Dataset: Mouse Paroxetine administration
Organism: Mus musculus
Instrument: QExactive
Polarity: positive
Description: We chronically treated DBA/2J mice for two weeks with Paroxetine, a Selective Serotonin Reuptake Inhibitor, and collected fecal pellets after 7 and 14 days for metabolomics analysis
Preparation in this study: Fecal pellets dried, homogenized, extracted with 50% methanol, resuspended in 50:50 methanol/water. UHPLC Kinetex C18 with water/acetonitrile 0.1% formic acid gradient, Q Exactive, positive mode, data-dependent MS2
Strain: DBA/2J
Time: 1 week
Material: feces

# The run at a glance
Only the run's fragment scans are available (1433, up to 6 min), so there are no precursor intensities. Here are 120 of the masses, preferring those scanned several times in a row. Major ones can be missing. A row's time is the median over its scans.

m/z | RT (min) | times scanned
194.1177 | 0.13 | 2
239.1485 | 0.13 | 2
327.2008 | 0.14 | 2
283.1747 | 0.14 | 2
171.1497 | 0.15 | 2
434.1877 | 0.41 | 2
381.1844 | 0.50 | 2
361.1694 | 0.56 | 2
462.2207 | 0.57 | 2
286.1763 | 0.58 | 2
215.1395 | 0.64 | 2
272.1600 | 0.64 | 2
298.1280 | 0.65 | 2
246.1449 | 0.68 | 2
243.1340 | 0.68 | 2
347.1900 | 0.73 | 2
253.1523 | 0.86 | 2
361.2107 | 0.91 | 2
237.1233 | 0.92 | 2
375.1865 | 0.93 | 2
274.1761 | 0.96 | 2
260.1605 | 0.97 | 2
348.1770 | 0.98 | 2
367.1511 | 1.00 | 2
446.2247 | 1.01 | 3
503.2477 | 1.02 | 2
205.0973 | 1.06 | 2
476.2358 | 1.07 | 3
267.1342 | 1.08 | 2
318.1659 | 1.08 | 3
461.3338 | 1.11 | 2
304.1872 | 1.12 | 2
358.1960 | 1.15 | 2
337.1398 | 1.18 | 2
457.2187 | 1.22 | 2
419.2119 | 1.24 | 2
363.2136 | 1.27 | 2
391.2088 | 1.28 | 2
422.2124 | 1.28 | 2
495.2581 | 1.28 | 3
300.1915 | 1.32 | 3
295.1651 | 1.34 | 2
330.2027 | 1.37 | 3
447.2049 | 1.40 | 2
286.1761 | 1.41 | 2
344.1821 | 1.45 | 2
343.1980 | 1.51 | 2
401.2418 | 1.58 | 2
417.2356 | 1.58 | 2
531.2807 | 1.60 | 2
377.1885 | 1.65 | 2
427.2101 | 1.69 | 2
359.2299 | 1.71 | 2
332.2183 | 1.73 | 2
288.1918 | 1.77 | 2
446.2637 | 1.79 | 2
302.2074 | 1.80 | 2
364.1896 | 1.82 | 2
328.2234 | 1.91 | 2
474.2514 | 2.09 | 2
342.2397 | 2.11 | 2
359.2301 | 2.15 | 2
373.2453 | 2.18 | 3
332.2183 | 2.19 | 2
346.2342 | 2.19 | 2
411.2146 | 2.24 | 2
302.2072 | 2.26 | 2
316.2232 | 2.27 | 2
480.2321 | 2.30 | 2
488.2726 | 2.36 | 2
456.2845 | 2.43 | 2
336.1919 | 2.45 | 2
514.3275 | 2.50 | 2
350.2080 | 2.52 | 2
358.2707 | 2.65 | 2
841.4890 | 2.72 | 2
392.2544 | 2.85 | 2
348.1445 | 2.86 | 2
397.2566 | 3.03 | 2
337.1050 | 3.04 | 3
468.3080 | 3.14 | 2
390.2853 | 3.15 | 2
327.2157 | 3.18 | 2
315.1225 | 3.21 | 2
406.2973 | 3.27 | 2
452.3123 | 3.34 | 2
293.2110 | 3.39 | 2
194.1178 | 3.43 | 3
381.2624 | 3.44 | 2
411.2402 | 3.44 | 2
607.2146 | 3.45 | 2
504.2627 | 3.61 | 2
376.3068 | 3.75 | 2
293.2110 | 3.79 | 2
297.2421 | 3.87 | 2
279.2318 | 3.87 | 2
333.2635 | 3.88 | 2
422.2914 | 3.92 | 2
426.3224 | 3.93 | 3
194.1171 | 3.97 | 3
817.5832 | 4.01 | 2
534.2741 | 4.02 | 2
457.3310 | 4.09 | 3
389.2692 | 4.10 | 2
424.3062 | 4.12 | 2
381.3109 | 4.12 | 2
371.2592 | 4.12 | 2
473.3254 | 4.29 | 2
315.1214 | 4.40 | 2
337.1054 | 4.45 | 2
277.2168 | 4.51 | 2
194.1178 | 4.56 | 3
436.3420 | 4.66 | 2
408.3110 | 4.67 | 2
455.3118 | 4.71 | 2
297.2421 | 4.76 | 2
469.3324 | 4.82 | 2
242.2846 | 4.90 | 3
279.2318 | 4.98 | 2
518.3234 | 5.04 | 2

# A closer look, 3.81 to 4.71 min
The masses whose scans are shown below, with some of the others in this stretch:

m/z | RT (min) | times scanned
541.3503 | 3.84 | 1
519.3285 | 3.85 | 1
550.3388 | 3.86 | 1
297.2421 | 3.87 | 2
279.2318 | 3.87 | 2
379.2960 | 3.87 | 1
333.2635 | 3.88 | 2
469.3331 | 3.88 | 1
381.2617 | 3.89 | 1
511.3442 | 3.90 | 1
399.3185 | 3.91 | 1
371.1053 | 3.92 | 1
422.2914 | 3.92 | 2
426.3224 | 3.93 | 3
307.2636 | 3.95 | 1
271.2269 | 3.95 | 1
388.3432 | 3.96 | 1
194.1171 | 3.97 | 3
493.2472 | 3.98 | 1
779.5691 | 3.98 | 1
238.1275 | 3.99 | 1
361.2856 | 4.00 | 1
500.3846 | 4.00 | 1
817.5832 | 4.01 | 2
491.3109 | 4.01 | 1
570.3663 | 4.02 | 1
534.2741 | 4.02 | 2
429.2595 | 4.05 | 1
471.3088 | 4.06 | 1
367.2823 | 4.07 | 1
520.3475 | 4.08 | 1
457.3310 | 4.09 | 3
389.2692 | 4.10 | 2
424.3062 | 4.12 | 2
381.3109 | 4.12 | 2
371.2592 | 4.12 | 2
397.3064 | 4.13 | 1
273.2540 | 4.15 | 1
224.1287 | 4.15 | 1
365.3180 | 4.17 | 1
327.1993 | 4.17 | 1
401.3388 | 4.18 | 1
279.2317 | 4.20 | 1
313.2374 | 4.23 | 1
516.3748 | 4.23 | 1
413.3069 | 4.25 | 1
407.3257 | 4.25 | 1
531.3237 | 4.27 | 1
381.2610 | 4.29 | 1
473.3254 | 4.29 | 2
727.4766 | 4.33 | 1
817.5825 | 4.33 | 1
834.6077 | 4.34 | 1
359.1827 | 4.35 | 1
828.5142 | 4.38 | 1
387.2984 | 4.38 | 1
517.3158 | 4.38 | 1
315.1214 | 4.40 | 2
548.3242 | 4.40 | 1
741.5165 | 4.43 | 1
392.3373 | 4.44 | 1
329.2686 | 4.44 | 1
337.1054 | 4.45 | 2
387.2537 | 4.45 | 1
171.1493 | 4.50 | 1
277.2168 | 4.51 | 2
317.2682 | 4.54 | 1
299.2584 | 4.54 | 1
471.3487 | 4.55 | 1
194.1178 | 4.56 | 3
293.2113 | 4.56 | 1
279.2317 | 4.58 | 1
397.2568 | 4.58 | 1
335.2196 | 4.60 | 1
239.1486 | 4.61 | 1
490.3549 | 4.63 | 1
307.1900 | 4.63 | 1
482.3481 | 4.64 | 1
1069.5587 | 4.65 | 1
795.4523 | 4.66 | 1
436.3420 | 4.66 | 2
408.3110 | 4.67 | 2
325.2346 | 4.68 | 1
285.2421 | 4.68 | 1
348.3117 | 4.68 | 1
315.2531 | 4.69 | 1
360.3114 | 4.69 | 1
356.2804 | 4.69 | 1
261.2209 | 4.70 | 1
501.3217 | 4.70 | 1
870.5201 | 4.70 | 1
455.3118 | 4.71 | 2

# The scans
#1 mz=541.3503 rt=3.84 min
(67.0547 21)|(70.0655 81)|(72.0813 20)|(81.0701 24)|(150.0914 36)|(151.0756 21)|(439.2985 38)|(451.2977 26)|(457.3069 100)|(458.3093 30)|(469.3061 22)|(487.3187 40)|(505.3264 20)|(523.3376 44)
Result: Neutral losses: 3 H2O to 487.3187. Assigned ions: 523.3376 C28H47N2O7+, 487.3187 C28H43N2O5+, 457.3069 C27H41N2O4+, 70.0655 C4H8N+. Best ion formula, uncertain: C28H49N2O8+.

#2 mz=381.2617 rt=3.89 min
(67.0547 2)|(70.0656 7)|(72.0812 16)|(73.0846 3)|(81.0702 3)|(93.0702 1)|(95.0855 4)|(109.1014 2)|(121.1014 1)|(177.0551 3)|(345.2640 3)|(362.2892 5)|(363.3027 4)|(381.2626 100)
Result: Fragments with one fitting formula: 109.1014 C8H13+, 95.0855 C7H11+, 81.0702 C6H9+, 72.0812 C4H10N+, 70.0656 C4H8N+. No formula scored well. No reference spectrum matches.

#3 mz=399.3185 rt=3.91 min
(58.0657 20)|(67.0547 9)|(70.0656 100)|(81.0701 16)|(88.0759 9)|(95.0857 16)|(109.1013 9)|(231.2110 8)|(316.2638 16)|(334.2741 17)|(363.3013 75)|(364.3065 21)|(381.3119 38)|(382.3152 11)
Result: Fragments with one fitting formula: 109.1013 C8H13+, 95.0857 C7H11+, 81.0701 C6H9+, 70.0656 C4H8N+, 58.0657 C3H8N+. No formula scored well. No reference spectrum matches.

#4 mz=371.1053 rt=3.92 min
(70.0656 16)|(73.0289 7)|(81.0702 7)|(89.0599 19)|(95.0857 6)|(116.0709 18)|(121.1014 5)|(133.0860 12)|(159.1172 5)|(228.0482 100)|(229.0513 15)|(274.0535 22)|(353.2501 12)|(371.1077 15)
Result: Fragments: 274.0535 C14H12NO3S+, 228.0482 C13H10NOS+. Best ion formula, uncertain: C19H19N2O4S+.

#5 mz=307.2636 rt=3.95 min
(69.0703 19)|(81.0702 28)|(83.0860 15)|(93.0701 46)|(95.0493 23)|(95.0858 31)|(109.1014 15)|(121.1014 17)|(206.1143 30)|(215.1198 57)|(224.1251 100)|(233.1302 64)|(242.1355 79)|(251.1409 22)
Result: Assigned ions: 95.0858 C7H11+, 93.0701 C7H9+, 81.0702 C6H9+. Best ion formula, uncertain: C20H35O2+. Some main peaks are unassigned, so the spectrum may be mixed.

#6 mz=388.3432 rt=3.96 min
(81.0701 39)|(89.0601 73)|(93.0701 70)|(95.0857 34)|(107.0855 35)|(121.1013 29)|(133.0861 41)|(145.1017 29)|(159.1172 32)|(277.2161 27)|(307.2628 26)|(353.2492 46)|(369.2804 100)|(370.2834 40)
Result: Fragments with one fitting formula: 107.0855 C8H11+, 95.0857 C7H11+, 93.0701 C7H9+, 89.0601 C4H9O2+, 81.0701 C6H9+. No formula scored well. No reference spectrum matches.

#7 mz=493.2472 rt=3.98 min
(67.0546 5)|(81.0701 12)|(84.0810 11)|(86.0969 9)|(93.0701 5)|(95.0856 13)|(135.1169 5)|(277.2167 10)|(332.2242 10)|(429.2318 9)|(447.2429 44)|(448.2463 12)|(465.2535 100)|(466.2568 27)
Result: Neutral losses: CO to 465.2535, CH2O2 to 447.2429. Fragments with one fitting formula: 135.1169 C10H15+, 95.0856 C7H11+, 86.0969 C5H12N+, 84.0810 C5H10N+, 81.0701 C6H9+. Candidate ion formulas, none certain: C32H33N2O3+, score 0.12. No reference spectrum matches.

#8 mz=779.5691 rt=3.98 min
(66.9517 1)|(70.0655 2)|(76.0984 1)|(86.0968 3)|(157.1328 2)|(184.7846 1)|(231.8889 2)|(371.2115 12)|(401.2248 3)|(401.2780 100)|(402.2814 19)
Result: Best ion formula, uncertain: C44H76N4NaO6+. Another ion of the same compound would help confirm this.

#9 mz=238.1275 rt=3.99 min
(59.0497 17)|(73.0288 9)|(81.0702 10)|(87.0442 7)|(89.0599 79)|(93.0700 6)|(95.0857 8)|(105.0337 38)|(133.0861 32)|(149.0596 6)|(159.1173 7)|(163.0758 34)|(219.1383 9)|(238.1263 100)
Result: Fragments with one fitting formula: 133.0861 C6H13O3+, 89.0599 C4H9O2+, 81.0702 C6H9+, 73.0288 C3H5O2+, 59.0497 C3H7O+. No formula scored well. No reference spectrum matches.

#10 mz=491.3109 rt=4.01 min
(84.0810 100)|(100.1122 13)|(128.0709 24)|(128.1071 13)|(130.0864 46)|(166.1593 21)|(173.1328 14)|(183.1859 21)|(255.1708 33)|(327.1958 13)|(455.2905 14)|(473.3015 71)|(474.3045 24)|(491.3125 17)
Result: Neutral losses: H2O to 473.3015, 2 H2O to 455.2905. Assigned product ions: 473.3015 C27H41N2O5+, 84.0810 C5H10N+. Best ion formula, uncertain: C27H43N2O6+.

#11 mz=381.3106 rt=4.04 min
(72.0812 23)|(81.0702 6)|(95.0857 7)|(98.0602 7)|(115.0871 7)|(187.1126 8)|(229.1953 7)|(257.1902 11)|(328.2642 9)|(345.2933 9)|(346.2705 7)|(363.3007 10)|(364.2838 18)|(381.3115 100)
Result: Neutral losses: NH3 to 364.2838, H2O to 363.3007. Ion C22H41N2O3+, likely [M+H]+ of C22H40N2O3; structure open. This scan alone may not settle the call.

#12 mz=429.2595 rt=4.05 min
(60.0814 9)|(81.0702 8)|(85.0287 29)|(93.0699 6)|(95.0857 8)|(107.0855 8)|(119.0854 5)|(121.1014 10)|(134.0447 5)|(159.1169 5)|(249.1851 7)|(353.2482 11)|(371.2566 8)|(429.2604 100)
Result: Tentatively 3-alpha-7-beta-12-keto, CC(CCC(=O)O)C1CCC2C3C(O)CC4CC(O)CCC4(C)C3CC(=O)C12C or a related isomer (C24H38O5, [M+Na]+). Another ion of the same compound would help confirm this.

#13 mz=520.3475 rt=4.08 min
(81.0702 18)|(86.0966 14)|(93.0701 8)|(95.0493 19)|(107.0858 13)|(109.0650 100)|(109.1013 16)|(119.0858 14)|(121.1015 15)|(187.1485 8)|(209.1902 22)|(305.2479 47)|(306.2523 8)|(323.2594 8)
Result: Fragments with one fitting formula: 121.1015 C9H13+, 109.1013 C8H13+, 109.0650 C7H9O+, 95.0493 C6H7O+, 81.0702 C6H9+. No formula scored well. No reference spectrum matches.

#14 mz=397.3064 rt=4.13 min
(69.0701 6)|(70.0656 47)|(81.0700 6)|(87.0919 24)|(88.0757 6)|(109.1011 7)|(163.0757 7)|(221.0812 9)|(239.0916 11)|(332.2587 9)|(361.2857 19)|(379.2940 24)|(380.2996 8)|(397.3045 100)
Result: Neutral losses: 2 H2O to 361.2857. Peaks explained: 361.2857 C22H37N2O2+, 87.0919 C4H11N2+, 70.0656 C4H8N+. Best ion formula, uncertain: C22H41N2O4+.

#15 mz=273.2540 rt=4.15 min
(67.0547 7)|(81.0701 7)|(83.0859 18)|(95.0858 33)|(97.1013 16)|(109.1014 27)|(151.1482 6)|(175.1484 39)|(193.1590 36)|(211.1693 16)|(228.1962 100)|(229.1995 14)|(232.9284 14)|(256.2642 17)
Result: Neutral losses: C2H7N to 228.1962. Fragments with one fitting formula: 109.1014 C8H13+, 97.1013 C7H13+, 95.0858 C7H11+, 83.0859 C6H11+, 81.0701 C6H9+. Candidate ion formulas, none certain: C15H33N2O2+, score 0.12. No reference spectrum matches.

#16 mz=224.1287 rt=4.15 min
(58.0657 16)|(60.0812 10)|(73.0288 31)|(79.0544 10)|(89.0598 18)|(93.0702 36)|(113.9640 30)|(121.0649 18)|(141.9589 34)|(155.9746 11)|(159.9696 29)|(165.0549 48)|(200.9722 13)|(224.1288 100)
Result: Neutral losses: C3H9N to 165.0549. Peaks explained: 165.0549 C9H9O3+, 121.0649 C8H9O+, 93.0702 C7H9+, 73.0288 C3H5O2+. Best ion formula, uncertain: C12H18NO3+.

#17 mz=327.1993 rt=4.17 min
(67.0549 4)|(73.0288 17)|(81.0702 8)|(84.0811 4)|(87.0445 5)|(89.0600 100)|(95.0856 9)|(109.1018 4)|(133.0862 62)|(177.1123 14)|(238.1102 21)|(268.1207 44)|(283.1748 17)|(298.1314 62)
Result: Fragment formulas: 283.1748 C12H27O7+, 177.1123 C8H17O4+, 133.0862 C6H13O3+, 95.0856 C7H11+, 89.0600 C4H9O2+, 73.0288 C3H5O2+. Likely heptaethylene glycol, OCCOCCOCCOCCOCCOCCOCCO (C14H30O8, [M+H]+).
Possible structures for C14H30O8 [M+H]+ (probability):
- heptaethylene glycol, OCCOCCOCCOCCOCCOCCOCCO: 0.79
- none of these: 0.21

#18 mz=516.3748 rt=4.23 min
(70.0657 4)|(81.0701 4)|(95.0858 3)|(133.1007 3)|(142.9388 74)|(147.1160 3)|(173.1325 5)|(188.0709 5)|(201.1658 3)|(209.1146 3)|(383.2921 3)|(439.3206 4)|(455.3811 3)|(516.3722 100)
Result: Fragments with one fitting formula: 173.1325 C13H17+, 70.0657 C4H8N+. No formula scored well. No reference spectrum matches.

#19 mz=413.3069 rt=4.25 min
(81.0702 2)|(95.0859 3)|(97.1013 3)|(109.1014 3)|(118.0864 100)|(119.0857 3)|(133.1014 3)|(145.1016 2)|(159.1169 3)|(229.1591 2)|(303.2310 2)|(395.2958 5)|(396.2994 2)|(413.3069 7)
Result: Ion formula C27H41O3+; adduct and structure open. Some main peaks are unassigned, so the spectrum may be mixed.

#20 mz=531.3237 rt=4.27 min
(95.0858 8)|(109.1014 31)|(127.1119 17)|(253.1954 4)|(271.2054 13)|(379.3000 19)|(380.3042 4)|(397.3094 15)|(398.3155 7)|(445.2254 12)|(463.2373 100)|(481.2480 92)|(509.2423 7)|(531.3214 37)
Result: Fragments with one fitting formula: 127.1119 C8H15O+, 109.1014 C8H13+, 95.0858 C7H11+. No formula scored well. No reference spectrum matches.

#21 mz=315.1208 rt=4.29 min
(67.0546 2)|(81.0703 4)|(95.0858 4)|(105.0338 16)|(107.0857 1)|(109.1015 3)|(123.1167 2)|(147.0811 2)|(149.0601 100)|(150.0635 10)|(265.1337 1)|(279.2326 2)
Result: Fragment formulas: 149.0601 C9H9O2+, 105.0338 C7H5O+, 95.0858 C7H11+, 81.0703 C6H9+. Tentatively Diethylene glycol dibenzoate, O=C(OCCOCCOC(=O)c1ccccc1)c1ccccc1 (C18H18O5, [M+H]+).
Possible structures for C18H18O5 [M+H]+ (probability):
- Diethylene glycol dibenzoate, O=C(OCCOCCOC(=O)c1ccccc1)c1ccccc1: 0.52
- none of these: 0.48

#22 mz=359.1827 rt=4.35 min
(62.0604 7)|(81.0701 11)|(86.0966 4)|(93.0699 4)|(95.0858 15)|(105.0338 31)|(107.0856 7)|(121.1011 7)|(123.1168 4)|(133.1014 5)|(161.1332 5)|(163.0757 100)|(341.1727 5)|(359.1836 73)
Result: Ion C19H28NaO5+, likely [M+Na]+ of C19H28O5; structure open.

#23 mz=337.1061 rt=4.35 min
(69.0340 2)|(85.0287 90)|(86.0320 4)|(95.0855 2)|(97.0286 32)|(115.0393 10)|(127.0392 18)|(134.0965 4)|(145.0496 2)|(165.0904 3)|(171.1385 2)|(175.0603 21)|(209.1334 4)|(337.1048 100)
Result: Best ion formula, uncertain: C18H18NaO5+. This scan alone may not settle the call.

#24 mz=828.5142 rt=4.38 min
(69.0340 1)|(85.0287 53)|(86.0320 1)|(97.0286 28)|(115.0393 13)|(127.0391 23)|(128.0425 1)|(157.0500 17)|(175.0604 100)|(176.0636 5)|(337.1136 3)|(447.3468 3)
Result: Peaks explained: 175.0604 C7H11O5+, 157.0500 C7H9O4+, 127.0391 C6H7O3+, 115.0393 C5H7O3+, 97.0286 C5H5O2+, 85.0287 C4H5O2+. Ion C43H74NO14+, likely [M+NH4]+ of C43H70O14; structure open.

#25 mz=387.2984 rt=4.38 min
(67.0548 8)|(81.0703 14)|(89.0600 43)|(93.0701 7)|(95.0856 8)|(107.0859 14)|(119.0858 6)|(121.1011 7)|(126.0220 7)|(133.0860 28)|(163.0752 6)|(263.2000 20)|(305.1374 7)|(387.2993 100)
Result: Fragments with one fitting formula: 107.0859 C8H11+, 95.0856 C7H11+, 89.0600 C4H9O2+, 81.0703 C6H9+, 67.0548 C5H7+. No formula scored well. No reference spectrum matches.

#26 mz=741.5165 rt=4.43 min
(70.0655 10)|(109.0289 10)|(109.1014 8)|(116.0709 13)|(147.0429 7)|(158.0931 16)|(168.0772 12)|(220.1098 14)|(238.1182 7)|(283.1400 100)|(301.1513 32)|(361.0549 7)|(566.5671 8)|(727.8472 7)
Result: Fragments with one fitting formula: 116.0709 C5H10NO2+, 109.1014 C8H13+, 109.0289 C6H5O2+, 70.0655 C4H8N+. No formula scored well. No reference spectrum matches.

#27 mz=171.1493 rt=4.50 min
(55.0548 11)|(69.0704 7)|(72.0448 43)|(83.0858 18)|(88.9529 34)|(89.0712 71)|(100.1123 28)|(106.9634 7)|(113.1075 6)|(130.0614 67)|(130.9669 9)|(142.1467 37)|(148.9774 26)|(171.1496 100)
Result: Assigned ions: 100.1123 C6H14N+, 89.0712 C3H9N2O+, 83.0858 C6H11+, 72.0448 C3H6NO+, 69.0704 C5H9+, 55.0548 C4H7+. Ion C9H19N2O+, likely [M+H]+ of C9H18N2O; structure open.
Possible structures for C9H18N2O [M+H]+ (probability):
- 2-amino-N-cyclohexylpropanamide, CC(N)C(=O)NC1CCCCC1: 0.24
- 1-Cyclohexyl-3-ethylurea, CCNC(=O)NC1CCCCC1: 0.12
- none of these: 0.64

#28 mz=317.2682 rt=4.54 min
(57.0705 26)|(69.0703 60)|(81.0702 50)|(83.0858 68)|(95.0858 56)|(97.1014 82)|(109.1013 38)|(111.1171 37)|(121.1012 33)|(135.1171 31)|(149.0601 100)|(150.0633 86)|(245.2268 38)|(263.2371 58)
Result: Neutral losses: 3 H2O to 263.2371. Fragments: 263.2371 C18H31O+, 97.1014 C7H13+, 83.0858 C6H11+, 69.0703 C5H9+. Ion formula C18H37O4+; adduct and structure open.

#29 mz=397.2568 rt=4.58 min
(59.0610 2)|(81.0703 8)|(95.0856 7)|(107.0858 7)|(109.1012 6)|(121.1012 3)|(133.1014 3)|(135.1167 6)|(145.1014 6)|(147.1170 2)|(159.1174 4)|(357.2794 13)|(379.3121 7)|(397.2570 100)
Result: Best ion formula, uncertain: C20H38NaO6+. Another ion of the same compound would help confirm this.

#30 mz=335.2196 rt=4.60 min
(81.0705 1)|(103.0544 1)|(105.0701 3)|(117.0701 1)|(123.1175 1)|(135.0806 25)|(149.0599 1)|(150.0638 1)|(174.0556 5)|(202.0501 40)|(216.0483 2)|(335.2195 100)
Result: Fragment formulas: 135.0806 C9H11O+, 105.0701 C8H9+. Ion C18H32NaO4+, likely [M+Na]+ of C18H32O4; structure open.

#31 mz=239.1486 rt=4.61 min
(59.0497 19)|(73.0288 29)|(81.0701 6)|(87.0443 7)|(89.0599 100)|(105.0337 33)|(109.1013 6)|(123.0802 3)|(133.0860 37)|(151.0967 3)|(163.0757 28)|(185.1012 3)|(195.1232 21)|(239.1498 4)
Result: Assigned product ions: 195.1232 C8H19O5+, 133.0860 C6H13O3+, 105.0337 C7H5O+, 89.0599 C4H9O2+, 73.0288 C3H5O2+, 59.0497 C3H7O+. [M+H]+ of C10H22O6; probably pentaethylene glycol, OCCOCCOCCOCCOCCO or a near isomer. Likely class: Organooxygen compounds.
Possible structures for C10H22O6 [M+H]+ (probability):
- pentaethylene glycol, OCCOCCOCCOCCOCCO: 0.32
- none of these: 0.68

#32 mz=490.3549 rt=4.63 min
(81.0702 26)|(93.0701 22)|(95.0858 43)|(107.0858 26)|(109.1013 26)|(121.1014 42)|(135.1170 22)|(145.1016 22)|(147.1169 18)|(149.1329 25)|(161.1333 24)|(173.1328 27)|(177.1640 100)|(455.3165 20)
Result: Neutral losses: H2O + NH3 to 455.3165. Fragment formulas: 177.1640 C13H21+, 173.1328 C13H17+, 121.1014 C9H13+, 95.0858 C7H11+. Ion C29H48NO5+, likely [M+NH4]+ of C29H44O5; structure open.

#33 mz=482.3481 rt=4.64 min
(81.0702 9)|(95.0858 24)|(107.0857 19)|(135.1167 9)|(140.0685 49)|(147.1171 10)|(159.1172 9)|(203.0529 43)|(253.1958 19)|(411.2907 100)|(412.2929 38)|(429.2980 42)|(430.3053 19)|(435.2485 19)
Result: Assigned product ions: 411.2907 C27H39O3+, 253.1958 C19H25+, 147.1171 C11H15+, 107.0857 C8H11+, 95.0858 C7H11+, 81.0702 C6H9+. Ion C27H48NO6+, likely [M+NH4]+ of C27H44O6; structure open.

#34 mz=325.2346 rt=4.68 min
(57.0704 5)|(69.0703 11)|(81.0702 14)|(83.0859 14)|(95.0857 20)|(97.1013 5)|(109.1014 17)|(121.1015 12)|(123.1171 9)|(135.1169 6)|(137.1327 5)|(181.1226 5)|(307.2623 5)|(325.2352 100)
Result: Best ion formula, uncertain: C17H34NaO4+.

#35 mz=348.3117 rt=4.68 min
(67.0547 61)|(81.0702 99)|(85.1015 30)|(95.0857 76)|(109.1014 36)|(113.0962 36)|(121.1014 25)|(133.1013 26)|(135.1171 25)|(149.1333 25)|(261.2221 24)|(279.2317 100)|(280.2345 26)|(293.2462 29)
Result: Fragment formulas: 113.0962 C7H13O+, 95.0857 C7H11+, 81.0702 C6H9+, 67.0547 C5H7+. Best ion formula, uncertain: C19H42NO4+.

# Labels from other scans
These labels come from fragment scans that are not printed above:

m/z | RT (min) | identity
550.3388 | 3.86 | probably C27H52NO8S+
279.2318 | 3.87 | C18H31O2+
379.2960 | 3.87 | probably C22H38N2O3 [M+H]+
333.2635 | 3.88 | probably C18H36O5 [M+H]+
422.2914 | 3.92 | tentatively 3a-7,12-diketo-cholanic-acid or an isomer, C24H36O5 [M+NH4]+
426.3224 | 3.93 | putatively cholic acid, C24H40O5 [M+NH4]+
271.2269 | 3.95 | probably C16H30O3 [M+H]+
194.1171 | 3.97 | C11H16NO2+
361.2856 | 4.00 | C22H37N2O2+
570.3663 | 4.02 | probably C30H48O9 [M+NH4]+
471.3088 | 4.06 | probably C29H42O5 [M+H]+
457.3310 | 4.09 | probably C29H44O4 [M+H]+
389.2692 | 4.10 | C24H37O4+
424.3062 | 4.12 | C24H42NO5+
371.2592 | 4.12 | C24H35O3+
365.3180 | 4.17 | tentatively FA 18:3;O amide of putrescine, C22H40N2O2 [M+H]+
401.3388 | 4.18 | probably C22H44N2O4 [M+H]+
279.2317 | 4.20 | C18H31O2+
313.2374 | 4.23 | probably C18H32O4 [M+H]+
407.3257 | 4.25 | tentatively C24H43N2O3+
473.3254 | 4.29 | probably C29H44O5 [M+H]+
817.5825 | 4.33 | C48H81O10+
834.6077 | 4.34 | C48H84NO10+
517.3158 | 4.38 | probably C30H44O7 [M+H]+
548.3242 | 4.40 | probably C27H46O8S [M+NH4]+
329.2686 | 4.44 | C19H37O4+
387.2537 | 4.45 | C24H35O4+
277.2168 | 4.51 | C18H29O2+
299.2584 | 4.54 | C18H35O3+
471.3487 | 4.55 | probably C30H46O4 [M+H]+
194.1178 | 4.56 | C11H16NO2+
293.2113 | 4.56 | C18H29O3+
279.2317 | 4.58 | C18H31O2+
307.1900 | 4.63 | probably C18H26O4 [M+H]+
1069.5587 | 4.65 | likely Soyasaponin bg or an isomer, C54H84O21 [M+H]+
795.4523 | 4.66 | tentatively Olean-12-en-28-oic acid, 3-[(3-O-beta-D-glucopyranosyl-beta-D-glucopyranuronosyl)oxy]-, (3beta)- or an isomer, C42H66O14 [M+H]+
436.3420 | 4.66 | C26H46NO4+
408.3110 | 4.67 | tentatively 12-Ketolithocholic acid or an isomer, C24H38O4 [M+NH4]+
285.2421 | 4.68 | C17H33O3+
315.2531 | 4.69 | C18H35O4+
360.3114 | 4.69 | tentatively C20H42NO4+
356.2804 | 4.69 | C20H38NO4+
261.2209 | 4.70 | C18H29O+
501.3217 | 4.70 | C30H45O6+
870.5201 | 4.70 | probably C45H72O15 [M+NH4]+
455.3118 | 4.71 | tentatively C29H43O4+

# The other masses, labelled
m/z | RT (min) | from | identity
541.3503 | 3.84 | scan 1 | tentatively C28H49N2O8+
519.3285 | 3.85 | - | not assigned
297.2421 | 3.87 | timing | probably [M+H-2H2O]+ of the molecule that gives 333.2635 (C18H36O5)
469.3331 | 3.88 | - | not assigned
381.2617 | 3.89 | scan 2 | not assigned
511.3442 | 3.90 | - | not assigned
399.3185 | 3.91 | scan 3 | not assigned
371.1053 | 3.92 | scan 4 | tentatively C19H19N2O4S+
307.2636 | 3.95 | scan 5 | tentatively C20H35O2+ (the spectrum may be mixed)
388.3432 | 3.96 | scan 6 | not assigned
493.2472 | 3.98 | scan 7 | not assigned
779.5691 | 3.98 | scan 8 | tentatively C44H76N4NaO6+
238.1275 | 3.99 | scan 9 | not assigned
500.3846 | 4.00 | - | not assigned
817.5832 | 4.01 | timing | probably [2M+H]+ of the molecule that gives 426.3224 (putatively cholic acid)
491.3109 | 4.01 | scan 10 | tentatively C27H43N2O6+
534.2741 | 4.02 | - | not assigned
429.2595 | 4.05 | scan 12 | tentatively 3-alpha-7-beta-12-keto or an isomer, C24H38O5 [M+Na]+
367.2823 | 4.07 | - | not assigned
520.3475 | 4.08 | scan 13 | not assigned
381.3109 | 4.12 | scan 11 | probably C22H40N2O3 [M+H]+
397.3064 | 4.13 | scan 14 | tentatively C22H41N2O4+
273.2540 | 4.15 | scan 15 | not assigned
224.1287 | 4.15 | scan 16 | tentatively C12H18NO3+
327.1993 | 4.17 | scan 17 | likely heptaethylene glycol, C14H30O8 [M+H]+, usually a lab contaminant
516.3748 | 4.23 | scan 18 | not assigned
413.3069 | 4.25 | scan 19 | probably C27H41O3+ (the spectrum may be mixed)
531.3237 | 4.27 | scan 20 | not assigned
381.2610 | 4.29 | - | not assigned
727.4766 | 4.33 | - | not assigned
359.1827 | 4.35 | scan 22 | probably C19H28O5 [M+Na]+
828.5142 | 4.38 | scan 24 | probably C43H70O14 [M+NH4]+
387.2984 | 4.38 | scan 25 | not assigned
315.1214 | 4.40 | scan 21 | tentatively Diethylene glycol dibenzoate, C18H18O5 [M+H]+, usually a lab contaminant
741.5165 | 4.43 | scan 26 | not assigned
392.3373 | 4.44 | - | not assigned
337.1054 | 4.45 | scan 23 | tentatively C18H18NaO5+
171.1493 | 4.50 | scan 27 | probably C9H18N2O [M+H]+
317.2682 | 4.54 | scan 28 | C18H37O4+
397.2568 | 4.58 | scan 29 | tentatively C20H38NaO6+
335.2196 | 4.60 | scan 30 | probably C18H32O4 [M+Na]+
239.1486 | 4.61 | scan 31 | likely pentaethylene glycol or an isomer, C10H22O6 [M+H]+, usually a lab contaminant
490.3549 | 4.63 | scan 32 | probably C29H44O5 [M+NH4]+
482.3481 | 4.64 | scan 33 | probably C27H44O6 [M+NH4]+
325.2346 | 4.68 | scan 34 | tentatively C17H34NaO4+
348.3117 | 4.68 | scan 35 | tentatively C19H42NO4+

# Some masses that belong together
- At 3.88 min, 2 masses probably come from one molecule, C18H36O5: 333.2635 [M+H]+ and 297.2421 [M+H-2H2O]+.
- At 3.93 min, 2 masses probably come from one molecule, putatively cholic acid (C24H40O5): 426.3224 [M+NH4]+ and 817.5832 [2M+H]+.